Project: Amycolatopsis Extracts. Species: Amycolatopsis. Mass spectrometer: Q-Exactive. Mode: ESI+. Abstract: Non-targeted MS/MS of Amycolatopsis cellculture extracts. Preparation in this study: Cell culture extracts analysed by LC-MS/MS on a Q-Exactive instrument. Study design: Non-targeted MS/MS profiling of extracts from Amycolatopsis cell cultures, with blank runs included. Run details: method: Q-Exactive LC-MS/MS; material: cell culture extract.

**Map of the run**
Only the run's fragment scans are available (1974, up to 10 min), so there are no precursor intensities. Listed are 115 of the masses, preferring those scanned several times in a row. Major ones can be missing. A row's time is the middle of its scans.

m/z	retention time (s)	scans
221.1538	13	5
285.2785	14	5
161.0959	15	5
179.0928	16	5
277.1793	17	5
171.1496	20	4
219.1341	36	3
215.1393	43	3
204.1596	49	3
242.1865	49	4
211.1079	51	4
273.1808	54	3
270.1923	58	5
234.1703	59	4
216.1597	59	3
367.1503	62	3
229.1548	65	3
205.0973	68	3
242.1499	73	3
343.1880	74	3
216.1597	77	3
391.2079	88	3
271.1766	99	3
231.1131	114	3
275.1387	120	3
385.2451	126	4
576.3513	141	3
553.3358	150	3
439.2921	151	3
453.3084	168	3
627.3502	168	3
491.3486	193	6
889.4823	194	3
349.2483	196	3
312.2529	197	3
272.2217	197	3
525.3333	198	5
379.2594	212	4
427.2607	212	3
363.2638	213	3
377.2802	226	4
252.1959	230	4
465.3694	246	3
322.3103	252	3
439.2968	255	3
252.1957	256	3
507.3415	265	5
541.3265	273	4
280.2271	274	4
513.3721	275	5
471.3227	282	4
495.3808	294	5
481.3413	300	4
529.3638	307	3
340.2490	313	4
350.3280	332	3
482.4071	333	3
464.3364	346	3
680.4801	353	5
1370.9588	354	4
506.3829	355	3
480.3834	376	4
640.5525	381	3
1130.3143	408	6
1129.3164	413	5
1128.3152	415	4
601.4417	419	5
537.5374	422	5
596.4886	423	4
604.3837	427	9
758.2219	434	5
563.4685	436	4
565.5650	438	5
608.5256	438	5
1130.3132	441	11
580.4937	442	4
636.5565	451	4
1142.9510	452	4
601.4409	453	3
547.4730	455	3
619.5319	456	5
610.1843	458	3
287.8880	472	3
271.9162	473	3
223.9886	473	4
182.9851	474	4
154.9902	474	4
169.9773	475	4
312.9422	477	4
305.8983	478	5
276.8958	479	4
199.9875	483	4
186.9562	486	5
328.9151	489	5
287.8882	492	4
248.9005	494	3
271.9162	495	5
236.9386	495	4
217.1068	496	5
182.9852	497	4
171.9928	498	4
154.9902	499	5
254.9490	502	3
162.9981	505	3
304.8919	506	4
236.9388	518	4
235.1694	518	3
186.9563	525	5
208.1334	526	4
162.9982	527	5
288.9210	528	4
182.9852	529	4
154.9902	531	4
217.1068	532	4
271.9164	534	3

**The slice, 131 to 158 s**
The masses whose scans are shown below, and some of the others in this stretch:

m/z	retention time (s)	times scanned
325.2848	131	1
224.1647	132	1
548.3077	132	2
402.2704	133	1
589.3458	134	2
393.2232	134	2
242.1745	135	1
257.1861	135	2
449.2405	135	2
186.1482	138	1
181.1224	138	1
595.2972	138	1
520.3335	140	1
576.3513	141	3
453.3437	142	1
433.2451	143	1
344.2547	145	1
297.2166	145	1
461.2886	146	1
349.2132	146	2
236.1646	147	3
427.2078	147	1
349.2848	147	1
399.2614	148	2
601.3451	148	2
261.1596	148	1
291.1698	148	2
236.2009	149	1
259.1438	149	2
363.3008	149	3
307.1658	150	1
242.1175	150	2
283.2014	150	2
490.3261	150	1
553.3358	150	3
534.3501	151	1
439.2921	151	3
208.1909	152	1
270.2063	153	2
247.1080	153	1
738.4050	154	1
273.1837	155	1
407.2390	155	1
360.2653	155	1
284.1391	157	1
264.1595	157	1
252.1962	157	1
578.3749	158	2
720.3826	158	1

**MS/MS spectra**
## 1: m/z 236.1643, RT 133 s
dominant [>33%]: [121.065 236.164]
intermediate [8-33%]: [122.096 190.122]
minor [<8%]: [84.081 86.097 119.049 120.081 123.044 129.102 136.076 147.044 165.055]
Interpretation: Ion C14H22NO2+, likely [M+H]+ of C14H21NO2; structure open.
Fragment ions:
- 236.164: C14H22NO2+ (precursor)
- 190.122: C12H16NO+ loss of C2H6O
- 136.076: C8H10NO+ loss of C6H12O
- 123.044: C7H7O2+ loss of C7H15N
- 122.096: C8H12N+ loss of C6H10O2
- 121.065: C8H9O+ loss of C6H13NO
- 120.081: C8H10N+ loss of C6H12O2
- 119.049: C8H7O+ loss of C6H15NO
- 86.097: C5H12N+ loss of C9H10O2
- 84.081: C5H10N+ loss of C9H12O2
Structure candidates for C14H21NO2 [M+H]+, most likely first:
- N-hexanoyltyramine, CCCCCC(=O)NCCc1ccc(O)cc1, p=20%
- N-[2-(4-hydroxyphenyl)ethyl]-3-methylpentanamide, CCC(C)CC(=O)NCCc1ccc(O)cc1, p=13%
- other, p=67%

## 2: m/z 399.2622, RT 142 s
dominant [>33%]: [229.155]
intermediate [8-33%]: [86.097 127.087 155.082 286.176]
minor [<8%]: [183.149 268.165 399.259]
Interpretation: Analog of diprotin A (CCC(C)C(N)C(=O)N1CCCC1C(=O)NC(C(=O)O)C(C)CC); mass difference +57.0215, +C2H3NO. So [M+H]+ of C19H34N4O5. The link is tentative.
Fragment ions:
- 399.259: C19H35N4O5+ (precursor)
- 286.176: C13H24N3O4+ loss of C6H11NO
- 268.165: C13H22N3O3+ loss of C6H13NO2
- 229.155: C11H21N2O3+ loss of C8H14N2O2
- 183.149: C10H19N2O+
- 155.082: C7H11N2O2+
- 127.087: C6H11N2O+
- 86.097: C5H12N+

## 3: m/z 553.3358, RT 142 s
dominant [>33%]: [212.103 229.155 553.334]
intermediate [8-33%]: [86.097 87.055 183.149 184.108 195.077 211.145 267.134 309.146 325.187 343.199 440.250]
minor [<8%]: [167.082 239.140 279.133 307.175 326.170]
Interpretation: Ion C26H45N6O7+, likely [M+H]+ of C26H44N6O7; structure open.
Fragment ions:
- 553.334: C26H45N6O7+ (precursor)
- 440.250: C20H34N5O6+ loss of C6H11NO
- 343.199: C15H27N4O5+
- 326.170: C15H24N3O5+
- 325.187: C15H25N4O4+
- 309.146: C15H21N2O5+
- 267.134: C13H19N2O4+
- 239.140: C12H19N2O3+
- 229.155: C11H21N2O3+
- 212.103: C9H14N3O3+
- 211.145: C11H19N2O2+
- 195.077: C9H11N2O3+
- 184.108: C8H14N3O2+
- 183.149: C10H19N2O+
- 167.082: C8H11N2O2+
- 87.055: C3H7N2O+
- 86.097: C5H12N+

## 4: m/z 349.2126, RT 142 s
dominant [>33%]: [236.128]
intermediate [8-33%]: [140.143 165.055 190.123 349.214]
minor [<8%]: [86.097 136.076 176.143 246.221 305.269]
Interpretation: Ion C19H29N2O4+, likely [M+H]+ of C19H28N2O4; structure open.
Fragment ions:
- 349.214: C19H29N2O4+ (precursor)
- 246.221: C17H28N+ loss of C2HNO4
- 236.128: C13H18NO3+ loss of C6H11NO
- 190.123: C12H16NO+ loss of C7H13NO3
- 176.143: C12H18N+ loss of C7H11NO4
- 165.055: C9H9O3+ loss of C10H20N2O
- 140.143: C9H18N+
- 136.076: C8H10NO+
- 86.097: C5H12N+

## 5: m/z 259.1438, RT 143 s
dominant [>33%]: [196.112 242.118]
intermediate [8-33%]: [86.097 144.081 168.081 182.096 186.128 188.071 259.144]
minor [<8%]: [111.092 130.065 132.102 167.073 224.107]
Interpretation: Tentatively CCCC1NC(C(=O)O)Cc2c1[nH]c1ccccc21 (C15H18N2O2, [M+H]+).
Fragment ions:
- 259.144: C15H19N2O2+ (precursor)
- 242.118: C15H16NO2+ loss of NH3
- 224.107: C15H14NO+ loss of H2O + NH3
- 196.112: C14H14N+ loss of CH5NO2
- 188.071: C11H10NO2+ loss of C4H9N
- 186.128: C13H16N+ loss of C2H3NO2
- 182.096: C13H12N+ loss of C2H7NO2
- 168.081: C12H10N+ loss of C3H9NO2
- 144.081: C10H10N+ loss of C5H9NO2
- 132.102: C6H14NO2+ loss of C9H5N
- 130.065: C9H8N+ loss of C6H11NO2
- 111.092: C6H11N2+ loss of C9H8O2
- 86.097: C5H12N+ loss of C10H7NO2
Structure candidates for C15H18N2O2 [M+H]+, most likely first:
- CCCC1NC(C(=O)O)Cc2c1[nH]c1ccccc21, p=53%
- CCC1(C)NC(C(=O)O)Cc2c1[nH]c1ccccc21, p=6%
- CC(C)C1NC(C(=O)O)Cc2c1[nH]c1ccccc21, p=3%
- other, p=38%

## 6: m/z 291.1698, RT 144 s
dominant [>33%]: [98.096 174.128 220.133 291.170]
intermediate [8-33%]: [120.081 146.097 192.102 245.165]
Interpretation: The ion is C16H23N2O3+. Class: Carboxylic acids and derivatives.
Fragment ions:
- 291.170: C16H23N2O3+ (precursor)
- 245.165: C15H21N2O+ loss of CH2O2
- 220.133: C13H18NO2+ loss of C3H5NO
- 192.102: C11H14NO2+ loss of C5H9NO
- 174.128: C12H16N+ loss of C4H7NO3
- 146.097: C10H12N+ loss of C6H11NO3
- 120.081: C8H10N+ loss of C8H13NO3
- 98.096: C6H12N+ loss of C10H11NO3

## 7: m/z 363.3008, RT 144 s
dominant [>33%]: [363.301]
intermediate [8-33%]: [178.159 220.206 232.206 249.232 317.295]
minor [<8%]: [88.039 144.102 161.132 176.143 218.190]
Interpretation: Ion C22H39N2O2+, likely [M+H]+ of C22H38N2O2; structure open. Class: Carboxylic acids and derivatives.
Fragment ions:
- 363.301: C22H39N2O2+ (precursor)
- 317.295: C21H37N2+ loss of CH2O2
- 249.232: C16H29N2+ loss of C6H10O2
- 232.206: C16H26N+ loss of C6H13NO2
- 220.206: C15H26N+ loss of C7H13NO2
- 218.190: C15H24N+ loss of C7H15NO2
- 178.159: C12H20N+ loss of C10H19NO2
- 176.143: C12H18N+ loss of C10H21NO2
- 161.132: C12H17+
- 144.102: C7H14NO2+
- 88.039: C3H6NO2+

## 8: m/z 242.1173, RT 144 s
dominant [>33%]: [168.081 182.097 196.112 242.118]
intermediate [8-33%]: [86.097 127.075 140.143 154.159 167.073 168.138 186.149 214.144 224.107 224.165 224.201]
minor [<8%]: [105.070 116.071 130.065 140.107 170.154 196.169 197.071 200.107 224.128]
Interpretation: Comes out with scan 5, and the two masses fit one molecule, C15H18N2O2, as [M+H]+ there and [M+H-NH3]+ here. So this ion is probably C15H16NO2+.
Fragment ions:
- 242.118: C15H16NO2+ (precursor)
- 224.107: C15H14NO+ loss of H2O
- 200.107: C13H14NO+ loss of C2H2O
- 196.112: C14H14N+ loss of CH2O2
- 182.097: C13H12N+ loss of C2H4O2
- 168.081: C12H10N+ loss of C3H6O2
- 167.073: C12H9N+•
- 130.065: C9H8N+ loss of C6H8O2
- 127.075: C7H11O2+ loss of C8H5N
- 116.071: C5H10NO2+ loss of C10H6
- 105.070: C8H9+ loss of C7H7NO2

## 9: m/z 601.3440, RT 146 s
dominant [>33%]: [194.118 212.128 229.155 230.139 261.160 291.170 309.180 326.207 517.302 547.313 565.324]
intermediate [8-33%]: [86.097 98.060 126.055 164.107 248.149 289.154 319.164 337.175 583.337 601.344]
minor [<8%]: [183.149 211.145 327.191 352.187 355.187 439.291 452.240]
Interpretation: Ion C28H49N4O10+, likely [M+H]+ of C28H48N4O10; structure open.
Fragment ions:
- 601.344: C28H49N4O10+ (precursor)
- 583.337: C28H47N4O9+ loss of H2O
- 565.324: C28H45N4O8+ loss of 2 H2O
- 547.313: C28H43N4O7+ loss of 3 H2O
- 452.240: C22H34N3O7+ loss of C6H15NO3
- 439.291: C22H39N4O5+ loss of C6H10O5
- 355.187: C17H27N2O6+
- 352.187: C17H26N3O5+
- 337.175: C17H25N2O5+
- 327.191: C16H27N2O5+
- 326.207: C16H28N3O4+
- 319.164: C17H23N2O4+
- 309.180: C16H25N2O4+
- 291.170: C16H23N2O3+
- 289.154: C16H21N2O3+
- 261.160: C15H21N2O2+
- 248.149: C11H22NO5+
- 230.139: C11H20NO4+
- 229.155: C11H21N2O3+
- 212.128: C11H18NO3+
- 211.145: C11H19N2O2+
- 194.118: C11H16NO2+
- 183.149: C10H19N2O+
- 164.107: C10H14NO+
- 126.055: C6H8NO2+
- 98.060: C5H8NO+
- 86.097: C5H12N+

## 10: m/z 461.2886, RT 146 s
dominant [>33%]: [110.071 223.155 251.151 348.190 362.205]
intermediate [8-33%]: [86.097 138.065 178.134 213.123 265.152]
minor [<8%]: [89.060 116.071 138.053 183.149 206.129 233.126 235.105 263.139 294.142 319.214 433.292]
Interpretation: Low-mass fragments fit 138.065 C6H8N3O+, 86.097 C5H12N+. Formula: undetermined. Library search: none.

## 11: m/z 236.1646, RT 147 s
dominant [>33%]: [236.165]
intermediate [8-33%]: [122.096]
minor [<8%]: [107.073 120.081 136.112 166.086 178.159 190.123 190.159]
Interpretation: Ion C14H22NO2+, likely [M+H]+ of C14H21NO2; structure open.
Fragment ions:
- 236.165: C14H22NO2+ (precursor)
- 190.159: C13H20N+ loss of CH2O2
- 190.123: C12H16NO+ loss of C2H6O
- 178.159: C12H20N+ loss of C2H2O2
- 166.086: C9H12NO2+ loss of C5H10
- 136.112: C9H14N+ loss of C5H8O2
- 122.096: C8H12N+ loss of C6H10O2
- 120.081: C8H10N+ loss of C6H12O2

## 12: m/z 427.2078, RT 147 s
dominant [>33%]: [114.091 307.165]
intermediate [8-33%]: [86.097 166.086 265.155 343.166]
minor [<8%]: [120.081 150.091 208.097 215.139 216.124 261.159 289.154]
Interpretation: Ion C20H31N2O8+, likely [M+H]+ of C20H30N2O8; structure open.
Fragment ions:
- 343.166: C19H23N2O4+
- 307.165: C16H23N2O4+ loss of C4H8O4
- 289.154: C16H21N2O3+ loss of C4H10O5
- 265.155: C14H21N2O3+ loss of C6H10O5
- 261.159: C15H21N2O2+ loss of C5H10O6
- 216.124: C10H18NO4+
- 215.139: C10H19N2O3+
- 208.097: C11H14NO3+
- 166.086: C9H12NO2+
- 150.091: C9H12NO+
- 120.081: C8H10N+
- 114.091: C6H12NO+
- 86.097: C5H12N+

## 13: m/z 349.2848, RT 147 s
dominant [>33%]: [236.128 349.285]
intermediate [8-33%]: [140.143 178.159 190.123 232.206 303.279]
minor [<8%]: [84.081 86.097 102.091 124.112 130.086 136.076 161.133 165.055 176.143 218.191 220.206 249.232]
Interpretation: Tentative composition C21H37N2O2+.
Fragment ions:
- 349.285: C21H37N2O2+ (precursor)
- 303.279: C20H35N2+ loss of CH2O2
- 249.232: C16H29N2+ loss of C5H8O2
- 232.206: C16H26N+ loss of C5H11NO2
- 220.206: C15H26N+ loss of C6H11NO2
- 218.191: C15H24N+ loss of C6H13NO2
- 190.123: C12H16NO+ loss of C9H21NO
- 178.159: C12H20N+ loss of C9H17NO2
- 176.143: C12H18N+ loss of C9H19NO2
- 161.133: C12H17+ loss of C9H20N2O2
- 140.143: C9H18N+
- 136.076: C8H10NO+
- 130.086: C6H12NO2+
- 124.112: C8H14N+
- 102.091: C5H12NO+
- 86.097: C5H12N+
- 84.081: C5H10N+

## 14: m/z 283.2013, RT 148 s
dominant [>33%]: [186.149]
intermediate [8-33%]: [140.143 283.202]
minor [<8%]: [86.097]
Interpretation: Tentative composition C15H27N2O3+. Class: Carboxylic acids and derivatives.
Fragment ions:
- 283.202: C15H27N2O3+ (precursor)
- 186.149: C10H20NO2+ loss of C5H7NO
- 140.143: C9H18N+ loss of C6H9NO3
- 86.097: C5H12N+ loss of C10H15NO3

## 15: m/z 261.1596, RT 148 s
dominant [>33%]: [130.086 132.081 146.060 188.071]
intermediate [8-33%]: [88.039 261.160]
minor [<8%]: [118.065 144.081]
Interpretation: The ion is C15H21N2O2+. Class: Indoles and derivatives.
Fragment ions:
- 261.160: C15H21N2O2+ (precursor)
- 188.071: C11H10NO2+ loss of C4H11N
- 146.060: C9H8NO+ loss of C6H13NO
- 144.081: C10H10N+ loss of C5H11NO2
- 132.081: C9H10N+ loss of C6H11NO2
- 130.086: C6H12NO2+ loss of C9H9N
- 118.065: C8H8N+ loss of C7H13NO2
- 88.039: C3H6NO2+ loss of C12H15N

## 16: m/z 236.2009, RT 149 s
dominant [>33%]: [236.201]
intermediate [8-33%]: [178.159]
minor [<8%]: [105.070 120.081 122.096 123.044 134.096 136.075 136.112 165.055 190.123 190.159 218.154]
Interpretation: Ion C15H26NO+, likely [M+H]+ of C15H25NO; structure open.
Fragment ions:
- 236.201: C15H26NO+ (precursor)
- 190.159: C13H20N+ loss of C2H6O
- 178.159: C12H20N+ loss of C3H6O
- 136.112: C9H14N+ loss of C6H12O
- 136.075: C8H10NO+ loss of C7H16
- 134.096: C9H12N+ loss of C6H14O
- 122.096: C8H12N+ loss of C7H14O
- 120.081: C8H10N+ loss of C7H16O
- 105.070: C8H9+ loss of C7H17NO

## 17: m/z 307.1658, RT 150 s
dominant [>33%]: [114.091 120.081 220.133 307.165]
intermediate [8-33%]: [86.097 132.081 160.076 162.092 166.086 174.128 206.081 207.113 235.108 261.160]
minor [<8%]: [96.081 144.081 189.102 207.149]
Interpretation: The ion is C16H23N2O4+. Class: Carboxylic acids and derivatives.
Fragment ions:
- 307.165: C16H23N2O4+ (precursor)
- 261.160: C15H21N2O2+ loss of CH2O2
- 235.108: C12H15N2O3+ loss of C4H8O
- 220.133: C13H18NO2+ loss of C3H5NO2
- 207.149: C12H19N2O+ loss of C4H4O3
- 207.113: C11H15N2O2+ loss of C5H8O2
- 206.081: C11H12NO3+ loss of C5H11NO
- 189.102: C11H13N2O+ loss of C5H10O3
- 174.128: C12H16N+ loss of C4H7NO4
- 166.086: C9H12NO2+ loss of C7H11NO2
- 162.092: C10H12NO+ loss of C6H11NO3
- 160.076: C10H10NO+ loss of C6H13NO3
- 144.081: C10H10N+ loss of C6H13NO4
- 132.081: C9H10N+ loss of C7H13NO4
- 120.081: C8H10N+ loss of C8H13NO4
- 114.091: C6H12NO+ loss of C10H11NO3
- 96.081: C6H10N+
- 86.097: C5H12N+

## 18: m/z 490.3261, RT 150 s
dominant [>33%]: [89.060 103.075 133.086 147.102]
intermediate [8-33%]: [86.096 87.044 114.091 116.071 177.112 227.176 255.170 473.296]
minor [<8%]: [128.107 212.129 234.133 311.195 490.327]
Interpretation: [M+NH4]+ of C21H44O11, probably COCCOCCOCCOCCOCCOCCOCCOCCOCCOCCO. Class: Organooxygen compounds.
Fragment ions:
- 490.327: C21H48NO11+ (precursor)
- 473.296: C21H45O11+ loss of NH3
- 234.133: C10H20NO5+
- 212.129: C11H18NO3+
- 177.112: C8H17O4+
- 147.102: C7H15O3+
- 133.086: C6H13O3+
- 103.075: C5H11O2+
- 89.060: C4H9O2+
- 87.044: C4H7O2+
Structure candidates for C21H44O11 [M+NH4]+, most likely first:
- COCCOCCOCCOCCOCCOCCOCCOCCOCCOCCO, p=73%
- other, p=27%

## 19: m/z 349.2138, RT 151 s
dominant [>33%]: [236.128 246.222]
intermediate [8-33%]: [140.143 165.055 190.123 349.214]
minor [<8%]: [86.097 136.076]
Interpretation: Ion C19H29N2O4+, likely [M+H]+ of C19H28N2O4; structure open.
Fragment ions:
- 349.214: C19H29N2O4+ (precursor)
- 246.222: C17H28N+ loss of C2HNO4
- 236.128: C13H18NO3+ loss of C6H11NO
- 190.123: C12H16NO+ loss of C7H13NO3
- 165.055: C9H9O3+ loss of C10H20N2O
- 140.143: C9H18N+
- 136.076: C8H10NO+
- 86.097: C5H12N+

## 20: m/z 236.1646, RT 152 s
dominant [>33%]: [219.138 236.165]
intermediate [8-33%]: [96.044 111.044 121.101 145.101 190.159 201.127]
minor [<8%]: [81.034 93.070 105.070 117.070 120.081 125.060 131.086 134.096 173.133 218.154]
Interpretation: Ion C14H22NO2+, likely [M+H]+ of C14H21NO2; structure open.
Fragment ions:
- 236.165: C14H22NO2+ (precursor)
- 219.138: C14H19O2+ loss of NH3
- 218.154: C14H20NO+ loss of H2O
- 201.127: C14H17O+ loss of H2O + NH3
- 190.159: C13H20N+ loss of CH2O2
- 173.133: C13H17+ loss of CH5NO2
- 145.101: C11H13+ loss of C3H9NO2
- 134.096: C9H12N+ loss of C5H10O2
- 131.086: C10H11+ loss of C4H11NO2
- 125.060: C7H9O2+ loss of C7H13N
- 121.101: C9H13+ loss of C5H9NO2
- 120.081: C8H10N+ loss of C6H12O2
- 117.070: C9H9+ loss of C5H13NO2
- 111.044: C6H7O2+ loss of C8H15N
- 105.070: C8H9+ loss of C6H13NO2
- 96.044: C5H6NO+ loss of C9H16O
- 93.070: C7H9+ loss of C7H13NO2
- 81.034: C5H5O+ loss of C9H17NO
Structure candidates for C14H21NO2 [M+H]+, most likely first:
- CCC1=CC2C3CC1CC3C2(CN)CC(=O)O, p=6%
- CCC1=CC2CC3C(C2)C(CN)(CC(=O)O)C13, p=4%
- other, p=90%

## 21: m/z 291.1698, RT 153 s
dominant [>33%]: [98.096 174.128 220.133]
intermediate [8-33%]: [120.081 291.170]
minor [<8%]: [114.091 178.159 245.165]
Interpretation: The ion is C16H23N2O3+. Class: Carboxylic acids and derivatives.
Fragment ions:
- 291.170: C16H23N2O3+ (precursor)
- 245.165: C15H21N2O+ loss of CH2O2
- 220.133: C13H18NO2+ loss of C3H5NO
- 178.159: C12H20N+ loss of C4H3NO3
- 174.128: C12H16N+ loss of C4H7NO3
- 120.081: C8H10N+ loss of C8H13NO3
- 114.091: C6H12NO+ loss of C10H11NO2
- 98.096: C6H12N+ loss of C10H11NO3

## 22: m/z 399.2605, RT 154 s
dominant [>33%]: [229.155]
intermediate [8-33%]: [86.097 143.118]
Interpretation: Ion C19H35N4O5+, likely [M+H]+ of C19H34N4O5; structure open. Class: Polypeptides.
Fragment ions:
- 229.155: C11H21N2O3+ loss of C8H14N2O2
- 143.118: C7H15N2O+
- 86.097: C5H12N+

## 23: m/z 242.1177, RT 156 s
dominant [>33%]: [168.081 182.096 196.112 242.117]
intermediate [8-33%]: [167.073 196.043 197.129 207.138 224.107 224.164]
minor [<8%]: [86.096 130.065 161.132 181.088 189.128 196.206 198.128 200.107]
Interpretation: This mass peaks at the same time as that of scan 5, and together they fit one molecule, C15H18N2O2, as [M+H]+ there and [M+H-NH3]+ here. The ion is then C15H16NO2+.
Fragment ions:
- 242.117: C15H16NO2+ (precursor)
- 224.107: C15H14NO+ loss of H2O
- 200.107: C13H14NO+ loss of C2H2O
- 198.128: C14H16N+ loss of CO2
- 196.112: C14H14N+ loss of CH2O2
- 182.096: C13H12N+ loss of C2H4O2
- 168.081: C12H10N+ loss of C3H6O2
- 167.073: C12H9N+•
- 130.065: C9H8N+ loss of C6H8O2

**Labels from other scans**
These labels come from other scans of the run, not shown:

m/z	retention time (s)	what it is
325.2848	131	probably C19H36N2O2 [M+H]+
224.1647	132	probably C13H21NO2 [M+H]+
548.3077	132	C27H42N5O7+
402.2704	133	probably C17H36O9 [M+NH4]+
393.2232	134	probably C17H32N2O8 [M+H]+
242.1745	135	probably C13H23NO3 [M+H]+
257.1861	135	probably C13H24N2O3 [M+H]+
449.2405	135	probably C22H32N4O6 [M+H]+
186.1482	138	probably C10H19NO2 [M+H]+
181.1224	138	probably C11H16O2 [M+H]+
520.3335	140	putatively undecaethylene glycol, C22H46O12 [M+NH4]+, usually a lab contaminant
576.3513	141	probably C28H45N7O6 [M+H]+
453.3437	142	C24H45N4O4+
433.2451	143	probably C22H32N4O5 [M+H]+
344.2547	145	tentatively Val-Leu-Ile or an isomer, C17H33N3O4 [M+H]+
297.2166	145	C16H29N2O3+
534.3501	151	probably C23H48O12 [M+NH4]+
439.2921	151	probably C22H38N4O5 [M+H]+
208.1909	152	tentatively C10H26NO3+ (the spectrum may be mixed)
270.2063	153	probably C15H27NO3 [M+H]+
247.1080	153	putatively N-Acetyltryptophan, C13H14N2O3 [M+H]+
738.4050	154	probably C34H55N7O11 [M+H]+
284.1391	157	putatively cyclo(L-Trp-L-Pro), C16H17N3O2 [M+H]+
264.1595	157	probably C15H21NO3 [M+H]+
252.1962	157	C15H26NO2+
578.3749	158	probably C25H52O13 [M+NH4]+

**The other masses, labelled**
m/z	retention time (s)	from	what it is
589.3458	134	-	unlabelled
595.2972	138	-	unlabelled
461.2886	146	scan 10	unlabelled
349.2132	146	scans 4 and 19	probably C19H28N2O4 [M+H]+
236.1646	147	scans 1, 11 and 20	probably C14H21NO2 [M+H]+
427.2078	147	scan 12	probably C20H30N2O8 [M+H]+
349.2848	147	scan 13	tentatively C21H37N2O2+
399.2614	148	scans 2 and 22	probably C19H34N4O5 [M+H]+
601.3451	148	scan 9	probably C28H48N4O10 [M+H]+
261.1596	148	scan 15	C15H21N2O2+
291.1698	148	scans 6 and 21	C16H23N2O3+
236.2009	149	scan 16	probably C15H25NO [M+H]+
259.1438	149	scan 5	tentatively CCCC1NC(C(=O)O)Cc2c1[nH]c1ccccc21, C15H18N2O2 [M+H]+
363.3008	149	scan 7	probably C22H38N2O2 [M+H]+
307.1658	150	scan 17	C16H23N2O4+
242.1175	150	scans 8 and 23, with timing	probably [M+H-NH3]+ of the molecule that gives 259.1438 (tentatively CCCC1NC(C(=O)O)Cc2c1[nH]c1ccccc21)
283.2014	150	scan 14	tentatively C15H27N2O3+
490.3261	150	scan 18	likely COCCOCCOCCOCCOCCOCCOCCOCCOCCOCCO, C21H44O11 [M+NH4]+, usually a lab contaminant
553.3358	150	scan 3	probably C26H44N6O7 [M+H]+
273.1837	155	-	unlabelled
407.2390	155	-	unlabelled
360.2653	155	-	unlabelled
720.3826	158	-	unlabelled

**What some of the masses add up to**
- At 149 s, 2 masses probably come from one molecule, tentatively CCCC1NC(C(=O)O)Cc2c1[nH]c1ccccc21 (C15H18N2O2): 259.1438 [M+H]+ and 242.1175 [M+H-NH3]+.